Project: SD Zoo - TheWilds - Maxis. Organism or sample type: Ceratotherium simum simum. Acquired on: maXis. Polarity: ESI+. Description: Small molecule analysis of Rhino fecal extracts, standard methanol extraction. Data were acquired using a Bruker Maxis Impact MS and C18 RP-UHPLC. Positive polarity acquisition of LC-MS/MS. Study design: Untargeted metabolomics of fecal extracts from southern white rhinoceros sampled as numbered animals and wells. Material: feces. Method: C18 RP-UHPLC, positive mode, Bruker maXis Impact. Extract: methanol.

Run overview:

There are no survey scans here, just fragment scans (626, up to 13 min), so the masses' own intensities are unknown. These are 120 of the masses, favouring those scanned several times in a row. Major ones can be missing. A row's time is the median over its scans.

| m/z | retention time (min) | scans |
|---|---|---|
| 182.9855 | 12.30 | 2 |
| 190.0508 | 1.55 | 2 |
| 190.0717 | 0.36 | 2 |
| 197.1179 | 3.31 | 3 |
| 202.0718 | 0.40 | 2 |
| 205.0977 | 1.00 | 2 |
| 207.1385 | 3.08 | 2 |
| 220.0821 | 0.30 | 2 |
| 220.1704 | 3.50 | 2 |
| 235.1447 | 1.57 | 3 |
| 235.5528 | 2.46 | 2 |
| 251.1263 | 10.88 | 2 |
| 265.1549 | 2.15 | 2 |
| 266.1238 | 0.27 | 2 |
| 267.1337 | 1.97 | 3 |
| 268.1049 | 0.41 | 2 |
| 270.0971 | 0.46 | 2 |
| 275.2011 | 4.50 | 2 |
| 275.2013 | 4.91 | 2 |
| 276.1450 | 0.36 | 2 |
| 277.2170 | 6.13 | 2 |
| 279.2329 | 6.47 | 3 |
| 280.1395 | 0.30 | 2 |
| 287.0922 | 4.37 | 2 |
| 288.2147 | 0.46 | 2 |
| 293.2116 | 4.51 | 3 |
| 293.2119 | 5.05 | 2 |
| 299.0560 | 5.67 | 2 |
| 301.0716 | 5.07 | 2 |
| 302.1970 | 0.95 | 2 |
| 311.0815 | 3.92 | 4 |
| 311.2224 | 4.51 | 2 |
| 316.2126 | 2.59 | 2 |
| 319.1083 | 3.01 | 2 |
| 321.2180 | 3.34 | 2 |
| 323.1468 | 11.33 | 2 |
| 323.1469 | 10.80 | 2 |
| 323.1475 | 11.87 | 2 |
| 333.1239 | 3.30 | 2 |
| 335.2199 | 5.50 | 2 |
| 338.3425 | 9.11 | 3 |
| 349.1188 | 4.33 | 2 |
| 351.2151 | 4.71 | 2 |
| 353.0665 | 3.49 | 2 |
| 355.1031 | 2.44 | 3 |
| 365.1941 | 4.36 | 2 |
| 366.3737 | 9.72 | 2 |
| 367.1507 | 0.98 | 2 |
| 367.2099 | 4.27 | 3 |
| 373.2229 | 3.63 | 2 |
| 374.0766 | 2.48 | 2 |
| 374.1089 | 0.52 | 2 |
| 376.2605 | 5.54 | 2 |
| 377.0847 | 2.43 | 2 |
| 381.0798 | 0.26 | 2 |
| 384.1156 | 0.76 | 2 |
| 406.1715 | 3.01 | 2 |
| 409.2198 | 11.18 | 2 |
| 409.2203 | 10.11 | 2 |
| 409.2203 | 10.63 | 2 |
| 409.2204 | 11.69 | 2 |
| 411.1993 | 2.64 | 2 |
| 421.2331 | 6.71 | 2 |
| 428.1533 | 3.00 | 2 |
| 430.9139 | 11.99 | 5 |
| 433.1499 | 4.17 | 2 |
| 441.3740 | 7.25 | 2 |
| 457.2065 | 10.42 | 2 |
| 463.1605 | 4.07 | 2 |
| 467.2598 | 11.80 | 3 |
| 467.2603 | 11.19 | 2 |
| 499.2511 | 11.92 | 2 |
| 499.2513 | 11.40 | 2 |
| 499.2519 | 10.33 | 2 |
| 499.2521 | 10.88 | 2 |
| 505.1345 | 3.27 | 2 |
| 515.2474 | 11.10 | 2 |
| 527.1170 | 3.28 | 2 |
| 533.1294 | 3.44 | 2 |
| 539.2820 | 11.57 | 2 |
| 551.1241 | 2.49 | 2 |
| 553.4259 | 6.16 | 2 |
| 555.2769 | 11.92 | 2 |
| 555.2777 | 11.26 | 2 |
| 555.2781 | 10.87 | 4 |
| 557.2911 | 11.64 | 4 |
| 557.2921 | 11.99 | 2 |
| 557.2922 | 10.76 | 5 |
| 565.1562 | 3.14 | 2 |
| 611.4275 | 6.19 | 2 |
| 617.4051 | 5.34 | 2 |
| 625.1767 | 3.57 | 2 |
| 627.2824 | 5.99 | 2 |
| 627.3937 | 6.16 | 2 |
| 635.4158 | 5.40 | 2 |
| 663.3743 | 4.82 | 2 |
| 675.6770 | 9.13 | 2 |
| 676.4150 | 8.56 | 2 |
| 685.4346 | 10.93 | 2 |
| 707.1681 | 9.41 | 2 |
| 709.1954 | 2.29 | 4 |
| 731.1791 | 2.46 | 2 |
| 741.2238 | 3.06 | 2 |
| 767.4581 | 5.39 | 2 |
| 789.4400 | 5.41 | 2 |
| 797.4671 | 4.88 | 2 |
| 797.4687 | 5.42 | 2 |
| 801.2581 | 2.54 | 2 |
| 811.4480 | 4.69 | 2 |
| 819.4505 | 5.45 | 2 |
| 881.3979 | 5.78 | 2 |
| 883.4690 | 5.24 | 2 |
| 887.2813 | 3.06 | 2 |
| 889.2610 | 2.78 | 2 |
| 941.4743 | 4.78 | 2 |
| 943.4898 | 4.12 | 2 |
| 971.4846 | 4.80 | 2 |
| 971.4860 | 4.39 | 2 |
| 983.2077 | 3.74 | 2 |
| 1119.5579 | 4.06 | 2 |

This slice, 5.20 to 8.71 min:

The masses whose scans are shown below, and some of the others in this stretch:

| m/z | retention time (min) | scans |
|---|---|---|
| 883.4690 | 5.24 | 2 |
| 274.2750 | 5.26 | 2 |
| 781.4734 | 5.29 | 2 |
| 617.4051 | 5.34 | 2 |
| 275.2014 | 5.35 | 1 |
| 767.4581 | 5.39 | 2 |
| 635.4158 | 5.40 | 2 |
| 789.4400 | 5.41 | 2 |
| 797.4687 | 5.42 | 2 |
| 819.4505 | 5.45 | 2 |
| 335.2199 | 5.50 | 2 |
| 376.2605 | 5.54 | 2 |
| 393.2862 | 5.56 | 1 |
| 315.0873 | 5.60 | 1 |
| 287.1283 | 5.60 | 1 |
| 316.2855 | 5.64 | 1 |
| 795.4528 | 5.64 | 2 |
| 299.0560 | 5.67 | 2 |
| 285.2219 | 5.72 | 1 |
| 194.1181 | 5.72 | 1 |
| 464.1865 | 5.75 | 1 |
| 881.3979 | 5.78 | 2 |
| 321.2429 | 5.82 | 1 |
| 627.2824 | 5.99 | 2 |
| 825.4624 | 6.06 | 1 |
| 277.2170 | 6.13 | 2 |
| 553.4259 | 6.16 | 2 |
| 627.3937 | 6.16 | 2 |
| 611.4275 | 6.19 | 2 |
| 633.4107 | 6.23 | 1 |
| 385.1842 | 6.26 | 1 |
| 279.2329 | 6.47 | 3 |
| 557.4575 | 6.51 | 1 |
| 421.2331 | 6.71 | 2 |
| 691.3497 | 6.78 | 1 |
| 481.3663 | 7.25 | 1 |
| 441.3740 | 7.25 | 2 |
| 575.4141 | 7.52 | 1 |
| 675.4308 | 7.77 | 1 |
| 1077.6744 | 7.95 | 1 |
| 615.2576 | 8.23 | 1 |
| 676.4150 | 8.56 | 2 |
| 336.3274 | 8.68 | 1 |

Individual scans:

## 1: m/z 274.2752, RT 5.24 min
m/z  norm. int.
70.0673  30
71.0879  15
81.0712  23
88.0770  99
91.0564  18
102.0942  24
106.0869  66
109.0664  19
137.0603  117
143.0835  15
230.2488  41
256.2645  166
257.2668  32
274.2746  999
Ion formula C16H36NO2+; adduct and structure open. (p = 1.00).
Fragment ions: 274.2746 precursor; 256.2645 C16H34NO+ (H2O lost); 230.2488 C14H32NO+ (C2H4O lost); 81.0712 C6H9+

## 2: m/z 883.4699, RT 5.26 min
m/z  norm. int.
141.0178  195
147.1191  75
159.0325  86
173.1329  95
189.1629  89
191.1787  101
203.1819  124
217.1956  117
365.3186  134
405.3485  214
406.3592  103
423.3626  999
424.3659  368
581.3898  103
Ion formula probably C45H71O17+. (p = 0.80).
Fragment ions: 423.3626 C30H47O+; 217.1956 C16H25+; 203.1819 C15H23+; 173.1329 C13H17+

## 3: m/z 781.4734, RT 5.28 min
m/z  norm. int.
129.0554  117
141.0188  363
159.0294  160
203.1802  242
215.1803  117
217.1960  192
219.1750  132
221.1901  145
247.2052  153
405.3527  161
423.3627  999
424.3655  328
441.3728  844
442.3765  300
Ion C42H69O13+, likely [M+H]+ of C42H68O13; structure open. (p = 0.98). Likely class: Prenol lipids.
Fragment ions: 441.3728 C30H49O2+; 423.3627 C30H47O+; 405.3527 C30H45+; 221.1901 C15H25O+; 219.1750 C15H23O+; 217.1960 C16H25+; 215.1803 C16H23+; 203.1802 C15H23+; 159.0294 C6H7O5+; 141.0188 C6H5O4+; 129.0554 C6H9O3+

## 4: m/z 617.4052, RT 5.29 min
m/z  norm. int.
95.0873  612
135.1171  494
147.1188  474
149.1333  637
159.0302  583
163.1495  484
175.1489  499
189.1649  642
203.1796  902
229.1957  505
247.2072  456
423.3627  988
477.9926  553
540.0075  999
Ion formula C36H57O8+; adduct and structure open. (p = 1.00).
Fragment ions: 423.3627 C30H47O+ (C6H10O7 lost); 247.2072 C17H27O+; 229.1957 C17H25+; 203.1796 C15H23+; 189.1649 C14H21+; 175.1489 C13H19+; 163.1495 C12H19+; 159.0302 C6H7O5+; 149.1333 C11H17+; 135.1171 C10H15+
Structure candidates for C36H58O9 [M+H-H2O]+, most likely first: soyasapogenol B 3-O-beta-glucuronide, CC1(C)CC(O)C2(C)CCC3(C)C(=CCC4C5(C)CCC(OC6OC(C(=O)O)C(O)C(O)C6O)C(C)(CO)C5CCC43C)C2C1 (21%); something else (79%)

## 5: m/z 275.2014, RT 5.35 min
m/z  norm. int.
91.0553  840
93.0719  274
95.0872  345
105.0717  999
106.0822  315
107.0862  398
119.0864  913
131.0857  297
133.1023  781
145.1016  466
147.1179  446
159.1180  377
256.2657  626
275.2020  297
Ion formula C18H27O2+; adduct and structure open. (p = 1.00). Likely class: Fatty Acyls.
Fragment ions: 275.2020 precursor; 159.1180 C12H15+ (C6H12O2 lost); 147.1179 C11H15+ (C7H12O2 lost); 145.1016 C11H13+ (C7H14O2 lost); 133.1023 C10H13+ (C8H14O2 lost); 131.0857 C10H11+ (C8H16O2 lost); 119.0864 C9H11+ (C9H16O2 lost); 107.0862 C8H11+ (C10H16O2 lost); 91.0553 C7H7+ (C11H20O2 lost)

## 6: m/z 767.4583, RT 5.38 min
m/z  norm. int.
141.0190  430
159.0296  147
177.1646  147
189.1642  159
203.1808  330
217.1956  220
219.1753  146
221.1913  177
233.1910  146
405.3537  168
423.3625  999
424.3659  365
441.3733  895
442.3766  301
Likely Soyasaponin IV, CC1(C)CC(O)C2(C)CCC3(C)C(=CCC4C5(C)CCC(OC6OC(C(=O)O)C(O)C(O)C6OC6OCC(O)C(O)C6O)C(C)(CO)C5CCC43C)C2C1 or a close isomer (C41H66O13, [M+H]+). (p = 0.85).
Fragment ions: 441.3733 C30H49O2+; 423.3625 C30H47O+; 405.3537 C30H45+; 233.1910 C16H25O+; 221.1913 C15H25O+; 219.1753 C15H23O+; 217.1956 C16H25+; 203.1808 C15H23+; 189.1642 C14H21+; 177.1646 C13H21+; 159.0296 C6H7O5+; 141.0190 C6H5O4+
Structure candidates for C41H66O13 [M+H]+, most likely first: Soyasaponin IV, CC1(C)CC(O)C2(C)CCC3(C)C(=CCC4C5(C)CCC(OC6OC(C(=O)O)C(O)C(O)C6OC6OCC(O)C(O)C6O)C(C)(CO)C5CCC43C)C2C1 (31%); CC1(C)CC(O)C2(C)CCC3(C)C(=CCC4C5(C)CCC(OC6OC(C(=O)O)C(O)C(O)C6OC6OC(CO)C(O)C6O)C(C)(CO)C5CCC43C)C2C1 (5%); something else (64%)

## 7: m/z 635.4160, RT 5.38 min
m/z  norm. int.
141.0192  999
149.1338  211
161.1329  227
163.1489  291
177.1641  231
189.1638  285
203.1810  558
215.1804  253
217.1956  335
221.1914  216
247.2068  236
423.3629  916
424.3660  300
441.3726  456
Ion C36H59O9+, likely [M+H]+ of C36H58O9; structure open. (p = 0.87).
Fragment ions: 423.3629 C30H47O+; 247.2068 C17H27O+; 221.1914 C15H25O+; 217.1956 C16H25+; 215.1804 C16H23+; 203.1810 C15H23+; 189.1638 C14H21+; 177.1641 C13H21+; 163.1489 C12H19+; 161.1329 C12H17+; 149.1338 C11H17+; 141.0192 C6H5O4+
Structure candidates for C36H58O9 [M+H]+, most likely first: soyasapogenol B 3-O-beta-glucuronide, CC1(C)CC(O)C2(C)CCC3(C)C(=CCC4C5(C)CCC(OC6OC(C(=O)O)C(O)C(O)C6O)C(C)(CO)C5CCC43C)C2C1 (17%); something else (83%)

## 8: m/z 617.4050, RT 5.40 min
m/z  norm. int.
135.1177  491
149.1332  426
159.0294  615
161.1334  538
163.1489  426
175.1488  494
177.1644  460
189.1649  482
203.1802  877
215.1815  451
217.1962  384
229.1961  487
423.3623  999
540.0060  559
Elutes with scan 7, and together they fit one molecule, C36H58O9, as [M+H]+ there and [M+H-H2O]+ here. The ion is then C36H57O8+.
Fragment ions: 423.3623 C30H47O+ (C6H10O7 lost); 229.1961 C17H25+; 217.1962 C16H25+; 215.1815 C16H23+; 203.1802 C15H23+; 189.1649 C14H21+; 177.1644 C13H21+; 175.1488 C13H19+; 163.1489 C12H19+; 161.1334 C12H17+; 159.0294 C6H7O5+; 149.1332 C11H17+; 135.1177 C10H15+
Structure candidates for C36H58O9 [M+H-H2O]+, most likely first: soyasapogenol B 3-O-beta-glucuronide, CC1(C)CC(O)C2(C)CCC3(C)C(=CCC4C5(C)CCC(OC6OC(C(=O)O)C(O)C(O)C6O)C(C)(CO)C5CCC43C)C2C1 (22%); something else (78%)

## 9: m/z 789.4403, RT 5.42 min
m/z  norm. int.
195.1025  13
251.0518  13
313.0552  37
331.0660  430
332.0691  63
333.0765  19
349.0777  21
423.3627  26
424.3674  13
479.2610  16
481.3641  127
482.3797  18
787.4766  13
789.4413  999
Elutes with scan 6, and the two masses fit one molecule, C41H66O13, as [M+H]+ there and [M+Na]+ here. Likely Soyasaponin IV, CC1(C)CC(O)C2(C)CCC3(C)C(=CCC4C5(C)CCC(OC6OC(C(=O)O)C(O)C(O)C6OC6OCC(O)C(O)C6O)C(C)(CO)C5CCC43C)C2C1 or a close isomer (C41H66O13, [M+Na]+). (p = 0.77).
Fragment ions: 789.4413 precursor; 313.0552 C11H14NaO9+
Structure candidates for C41H66O13 [M+Na]+, most likely first: Soyasaponin IV, CC1(C)CC(O)C2(C)CCC3(C)C(=CCC4C5(C)CCC(OC6OC(C(=O)O)C(O)C(O)C6OC6OCC(O)C(O)C6O)C(C)(CO)C5CCC43C)C2C1 (22%); something else (78%)

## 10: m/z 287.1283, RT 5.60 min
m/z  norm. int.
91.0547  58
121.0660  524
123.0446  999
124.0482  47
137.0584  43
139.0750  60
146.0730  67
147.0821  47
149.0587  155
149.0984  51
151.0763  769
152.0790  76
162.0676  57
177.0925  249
Ion C17H19O4+, likely [M+H]+ of C17H18O4; structure open. (p = 0.98).
Fragment ions: 177.0925 C11H13O2+ (C6H6O2 lost); 151.0763 C9H11O2+ (C8H8O2 lost); 147.0821 C10H11O+ (C7H8O3 lost); 123.0446 C7H7O2+ (C10H12O2 lost); 121.0660 C8H9O+ (C9H10O3 lost); 91.0547 C7H7+ (C10H12O4 lost)
Structure candidates for C17H18O4 [M+H]+, most likely first: 3-(2,4-dimethoxyphenyl)chroman-7-ol, COc1ccc(C2COc3cc(O)ccc3C2)c(OC)c1 (40%); COc1ccc(C2Oc3ccc(O)cc3C2C)c(OC)c1 (5%); something else (55%)

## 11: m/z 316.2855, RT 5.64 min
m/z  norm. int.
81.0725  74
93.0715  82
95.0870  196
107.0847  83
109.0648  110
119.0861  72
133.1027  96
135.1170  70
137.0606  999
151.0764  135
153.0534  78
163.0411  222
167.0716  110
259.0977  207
Ion formula probably C18H38NO3+.

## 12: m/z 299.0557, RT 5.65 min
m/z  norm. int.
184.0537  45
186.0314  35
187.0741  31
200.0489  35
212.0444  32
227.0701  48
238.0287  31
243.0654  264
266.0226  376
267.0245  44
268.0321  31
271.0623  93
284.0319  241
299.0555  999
Ion C16H11O6+, likely [M+H]+ of C16H10O6; structure open. (p = 0.87).
Fragment ions: 299.0555 precursor; 284.0319 C15H8O6+•; 271.0623 C15H11O5+ (CO lost); 243.0654 C14H11O4+ (C2O2 lost); 184.0537 C12H8O2+•
Structure candidates for C16H10O6 [M+H]+, most likely first: 1,9-dihydroxy-3-methoxy-[1]benzofuro[3,2-c]chromen-6-one, COc1cc(O)c2c(c1)oc(=O)c1c3ccc(O)cc3oc21 (6%); 3,9-dihydroxy-4-methoxy-[1]benzofuro[3,2-c]chromen-6-one, COc1c(O)ccc2c1oc(=O)c1c3ccc(O)cc3oc21 (5%); 8,9-dihydroxy-10-methoxy-[1]benzofuro[3,2-c]chromen-6-one, COc1c(O)c(O)cc2c1oc1c3ccccc3oc(=O)c21 (4%); something else (85%)

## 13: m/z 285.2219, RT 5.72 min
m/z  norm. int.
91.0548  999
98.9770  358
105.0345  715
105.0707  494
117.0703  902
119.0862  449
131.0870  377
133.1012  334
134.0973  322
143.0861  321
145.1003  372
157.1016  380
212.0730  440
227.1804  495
Ion formula C20H29O+; adduct and structure open. (p = 0.99).
Fragment ions: 227.1804 C17H23+ (C3H6O lost); 157.1016 C12H13+ (C8H16O lost); 143.0861 C11H11+ (C9H18O lost); 133.1012 C10H13+ (C10H16O lost); 131.0870 C10H11+ (C10H18O lost); 119.0862 C9H11+ (C11H18O lost); 117.0703 C9H9+ (C11H20O lost); 105.0707 C8H9+ (C12H20O lost); 105.0345 C7H5O+ (C13H24 lost); 91.0548 C7H7+ (C13H22O lost)
Structure candidates for C20H28O [M+H]+, most likely first: Lynestrenol, C#CC1(O)CCC2C3CCC4=CCCCC4C3CCC21C (28%); Cingestol, C#CC1(O)CCC2C3CC=C4CCCCC4C3CCC21C (11%); Dehydroabietal, CC(C)c1ccc2c(c1)CCC1C(C)(C=O)CCCC21C (10%); something else (51%)

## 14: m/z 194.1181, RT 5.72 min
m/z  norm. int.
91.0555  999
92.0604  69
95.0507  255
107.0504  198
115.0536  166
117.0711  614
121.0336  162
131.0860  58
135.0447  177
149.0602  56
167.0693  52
Ion formula C11H16NO2+; adduct and structure open. (p = 1.00).
Fragment ions: 149.0602 C9H9O2+ (C2H7N lost); 135.0447 C8H7O2+ (C3H9N lost); 131.0860 C10H11+ (CH5NO2 lost); 117.0711 C9H9+ (C2H7NO2 lost); 107.0504 C7H7O+ (C4H9NO lost); 95.0507 C6H7O+ (C5H9NO lost); 91.0555 C7H7+ (C4H9NO2 lost)

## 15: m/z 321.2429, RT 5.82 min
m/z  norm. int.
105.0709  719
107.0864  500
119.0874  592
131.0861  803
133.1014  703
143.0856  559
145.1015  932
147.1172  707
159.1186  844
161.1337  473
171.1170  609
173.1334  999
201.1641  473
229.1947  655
Ion formula C20H33O3+; adduct and structure open. (p = 1.00).
Fragment ions: 201.1641 C15H21+ (C5H12O3 lost); 173.1334 C13H17+ (C7H16O3 lost); 171.1170 C13H15+; 161.1337 C12H17+ (C8H16O3 lost); 159.1186 C12H15+ (C8H18O3 lost); 147.1172 C11H15+ (C9H18O3 lost); 145.1015 C11H13+ (C9H20O3 lost); 143.0856 C11H11+; 133.1014 C10H13+ (C10H20O3 lost); 131.0861 C10H11+ (C10H22O3 lost); 107.0864 C8H11+; 105.0709 C8H9+

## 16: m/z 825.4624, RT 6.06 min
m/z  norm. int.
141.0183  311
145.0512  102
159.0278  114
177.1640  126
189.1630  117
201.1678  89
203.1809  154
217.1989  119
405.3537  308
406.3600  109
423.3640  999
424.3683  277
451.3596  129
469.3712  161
Ion formula C43H69O15+; adduct and structure open. (p = 0.99).
Fragment ions: 469.3712 C31H49O3+; 451.3596 C31H47O2+; 423.3640 C30H47O+; 405.3537 C30H45+; 203.1809 C15H23+; 177.1640 C13H21+; 145.0512 C6H9O4+; 141.0183 C6H5O4+

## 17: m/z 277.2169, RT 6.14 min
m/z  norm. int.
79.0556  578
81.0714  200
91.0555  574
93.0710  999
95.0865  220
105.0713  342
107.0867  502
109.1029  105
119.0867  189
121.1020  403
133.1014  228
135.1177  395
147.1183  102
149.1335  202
Ion formula C18H29O2+; adduct and structure open. (p = 1.00). Likely class: Fatty Acyls.
Fragment ions: 149.1335 C11H17+ (C7H12O2 lost); 147.1183 C11H15+ (C7H14O2 lost); 135.1177 C10H15+ (C8H14O2 lost); 133.1014 C10H13+ (C8H16O2 lost); 121.1020 C9H13+ (C9H16O2 lost); 119.0867 C9H11+ (C9H18O2 lost); 107.0867 C8H11+ (C10H18O2 lost); 105.0713 C8H9+ (C10H20O2 lost); 95.0865 C7H11+ (C11H18O2 lost); 93.0710 C7H9+ (C11H20O2 lost); 91.0555 C7H7+ (C11H22O2 lost); 79.0556 C6H7+ (C12H22O2 lost)

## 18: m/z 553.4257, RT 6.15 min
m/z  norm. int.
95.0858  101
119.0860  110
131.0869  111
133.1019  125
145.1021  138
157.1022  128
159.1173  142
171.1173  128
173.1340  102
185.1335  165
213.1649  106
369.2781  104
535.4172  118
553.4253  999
Ion formula probably C36H57O4+. (p = 0.69).
Fragment ions: 553.4253 precursor; 535.4172 C36H55O3+ (H2O lost); 213.1649 C16H21+; 185.1335 C14H17+; 173.1340 C13H17+; 171.1173 C13H15+; 159.1173 C12H15+; 157.1022 C12H13+; 145.1021 C11H13+; 133.1019 C10H13+; 131.0869 C10H11+; 119.0860 C9H11+; 95.0858 C7H11+

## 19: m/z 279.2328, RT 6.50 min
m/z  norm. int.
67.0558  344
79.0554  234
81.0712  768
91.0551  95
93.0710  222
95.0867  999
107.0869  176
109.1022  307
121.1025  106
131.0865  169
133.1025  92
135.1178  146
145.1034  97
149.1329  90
Ion formula C18H31O2+; adduct and structure open. (p = 1.00). Likely class: Fatty Acyls.
Fragment ions: 149.1329 C11H17+ (C7H14O2 lost); 135.1178 C10H15+ (C8H16O2 lost); 133.1025 C10H13+ (C8H18O2 lost); 131.0865 C10H11+; 121.1025 C9H13+ (C9H18O2 lost); 109.1022 C8H13+ (C10H18O2 lost); 107.0869 C8H11+ (C10H20O2 lost); 95.0867 C7H11+ (C11H20O2 lost); 93.0710 C7H9+ (C11H22O2 lost); 91.0551 C7H7+ (C11H24O2 lost); 81.0712 C6H9+ (C12H22O2 lost); 79.0554 C6H7+

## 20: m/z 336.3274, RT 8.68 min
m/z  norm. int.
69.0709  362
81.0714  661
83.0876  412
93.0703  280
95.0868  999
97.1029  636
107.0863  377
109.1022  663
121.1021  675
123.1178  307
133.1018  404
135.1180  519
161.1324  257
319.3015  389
Ion formula C22H42NO+; adduct and structure open. (p = 0.97).
Fragment ions: 319.3015 C22H39O+ (NH3 lost); 135.1180 C10H15+; 133.1018 C10H13+; 123.1178 C9H15+; 121.1021 C9H13+; 109.1022 C8H13+; 107.0863 C8H11+; 95.0868 C7H11+; 93.0703 C7H9+; 69.0709 C5H9+

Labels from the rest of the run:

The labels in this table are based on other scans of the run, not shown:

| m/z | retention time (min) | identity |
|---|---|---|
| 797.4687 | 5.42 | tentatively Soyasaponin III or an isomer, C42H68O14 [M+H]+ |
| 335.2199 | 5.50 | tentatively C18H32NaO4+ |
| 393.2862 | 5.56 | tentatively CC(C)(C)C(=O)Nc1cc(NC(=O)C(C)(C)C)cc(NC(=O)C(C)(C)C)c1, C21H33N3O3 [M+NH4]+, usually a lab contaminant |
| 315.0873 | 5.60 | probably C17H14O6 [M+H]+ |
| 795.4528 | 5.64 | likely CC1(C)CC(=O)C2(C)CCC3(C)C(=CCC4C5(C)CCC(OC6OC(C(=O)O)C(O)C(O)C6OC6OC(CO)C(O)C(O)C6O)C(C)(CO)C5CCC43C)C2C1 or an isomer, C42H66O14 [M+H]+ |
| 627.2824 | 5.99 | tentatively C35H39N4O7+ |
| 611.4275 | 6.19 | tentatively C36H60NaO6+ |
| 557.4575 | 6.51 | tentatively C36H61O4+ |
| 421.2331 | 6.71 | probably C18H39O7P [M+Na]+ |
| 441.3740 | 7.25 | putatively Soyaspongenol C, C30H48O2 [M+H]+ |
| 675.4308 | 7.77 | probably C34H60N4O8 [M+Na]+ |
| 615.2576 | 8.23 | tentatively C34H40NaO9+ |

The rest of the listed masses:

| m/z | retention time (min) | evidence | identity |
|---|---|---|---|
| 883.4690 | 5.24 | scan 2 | tentatively C45H71O17+ |
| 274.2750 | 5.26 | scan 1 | C16H36NO2+ |
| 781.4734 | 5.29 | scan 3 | probably C42H68O13 [M+H]+ |
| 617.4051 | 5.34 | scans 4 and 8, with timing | probably [M+H-H2O]+ of the molecule that gives 635.4158 (C36H58O9) |
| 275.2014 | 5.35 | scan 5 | C18H27O2+ |
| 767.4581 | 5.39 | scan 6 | likely Soyasaponin IV or an isomer, C41H66O13 [M+H]+ |
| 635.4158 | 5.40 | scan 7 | probably C36H58O9 [M+H]+ |
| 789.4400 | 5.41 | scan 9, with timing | probably [M+Na]+ of the molecule that gives 767.4581 (likely Soyasaponin IV or an isomer) |
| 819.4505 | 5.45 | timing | probably [M+Na]+ of the molecule that gives 797.4687 (tentatively Soyasaponin III or an isomer) |
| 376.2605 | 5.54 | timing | probably [M+H]+ of the molecule that gives 393.2862 (C21H33N3O3), usually a lab contaminant |
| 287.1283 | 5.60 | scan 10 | probably C17H18O4 [M+H]+ |
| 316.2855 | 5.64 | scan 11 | tentatively C18H38NO3+ |
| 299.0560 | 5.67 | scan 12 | probably C16H10O6 [M+H]+ |
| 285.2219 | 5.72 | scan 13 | C20H29O+ |
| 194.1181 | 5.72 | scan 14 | C11H16NO2+ |
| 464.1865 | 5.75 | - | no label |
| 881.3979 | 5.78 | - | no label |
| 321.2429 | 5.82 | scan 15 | C20H33O3+ |
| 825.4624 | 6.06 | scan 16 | C43H69O15+ |
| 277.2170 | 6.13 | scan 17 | C18H29O2+ |
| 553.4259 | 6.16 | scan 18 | tentatively C36H57O4+ |
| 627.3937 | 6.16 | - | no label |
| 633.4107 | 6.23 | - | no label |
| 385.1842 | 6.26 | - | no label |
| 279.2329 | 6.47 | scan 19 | C18H31O2+ |
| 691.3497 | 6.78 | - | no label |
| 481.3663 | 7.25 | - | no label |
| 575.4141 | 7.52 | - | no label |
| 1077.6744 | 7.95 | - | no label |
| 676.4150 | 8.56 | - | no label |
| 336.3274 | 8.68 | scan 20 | C22H42NO+ |

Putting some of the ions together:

- At 5.39 min, 2 masses probably come from one molecule, likely Soyasaponin IV or an isomer (C41H66O13): 767.4581 [M+H]+ and 789.4400 [M+Na]+.
- At 5.40 min, 2 masses probably come from one molecule, C36H58O9: 635.4158 [M+H]+ and 617.4051 [M+H-H2O]+.
- At 5.42 min, 2 masses probably come from one molecule, tentatively Soyasaponin III or an isomer (C42H68O14): 797.4687 [M+H]+ and 819.4505 [M+Na]+.
- At 5.56 min, 2 masses probably come from one molecule, tentatively CC(C)(C)C(=O)Nc1cc(NC(=O)C(C)(C)C)cc(NC(=O)C(C)(C)C)c1 (C21H33N3O3), usually a lab contaminant: 393.2862 [M+NH4]+ and 376.2605 [M+H]+.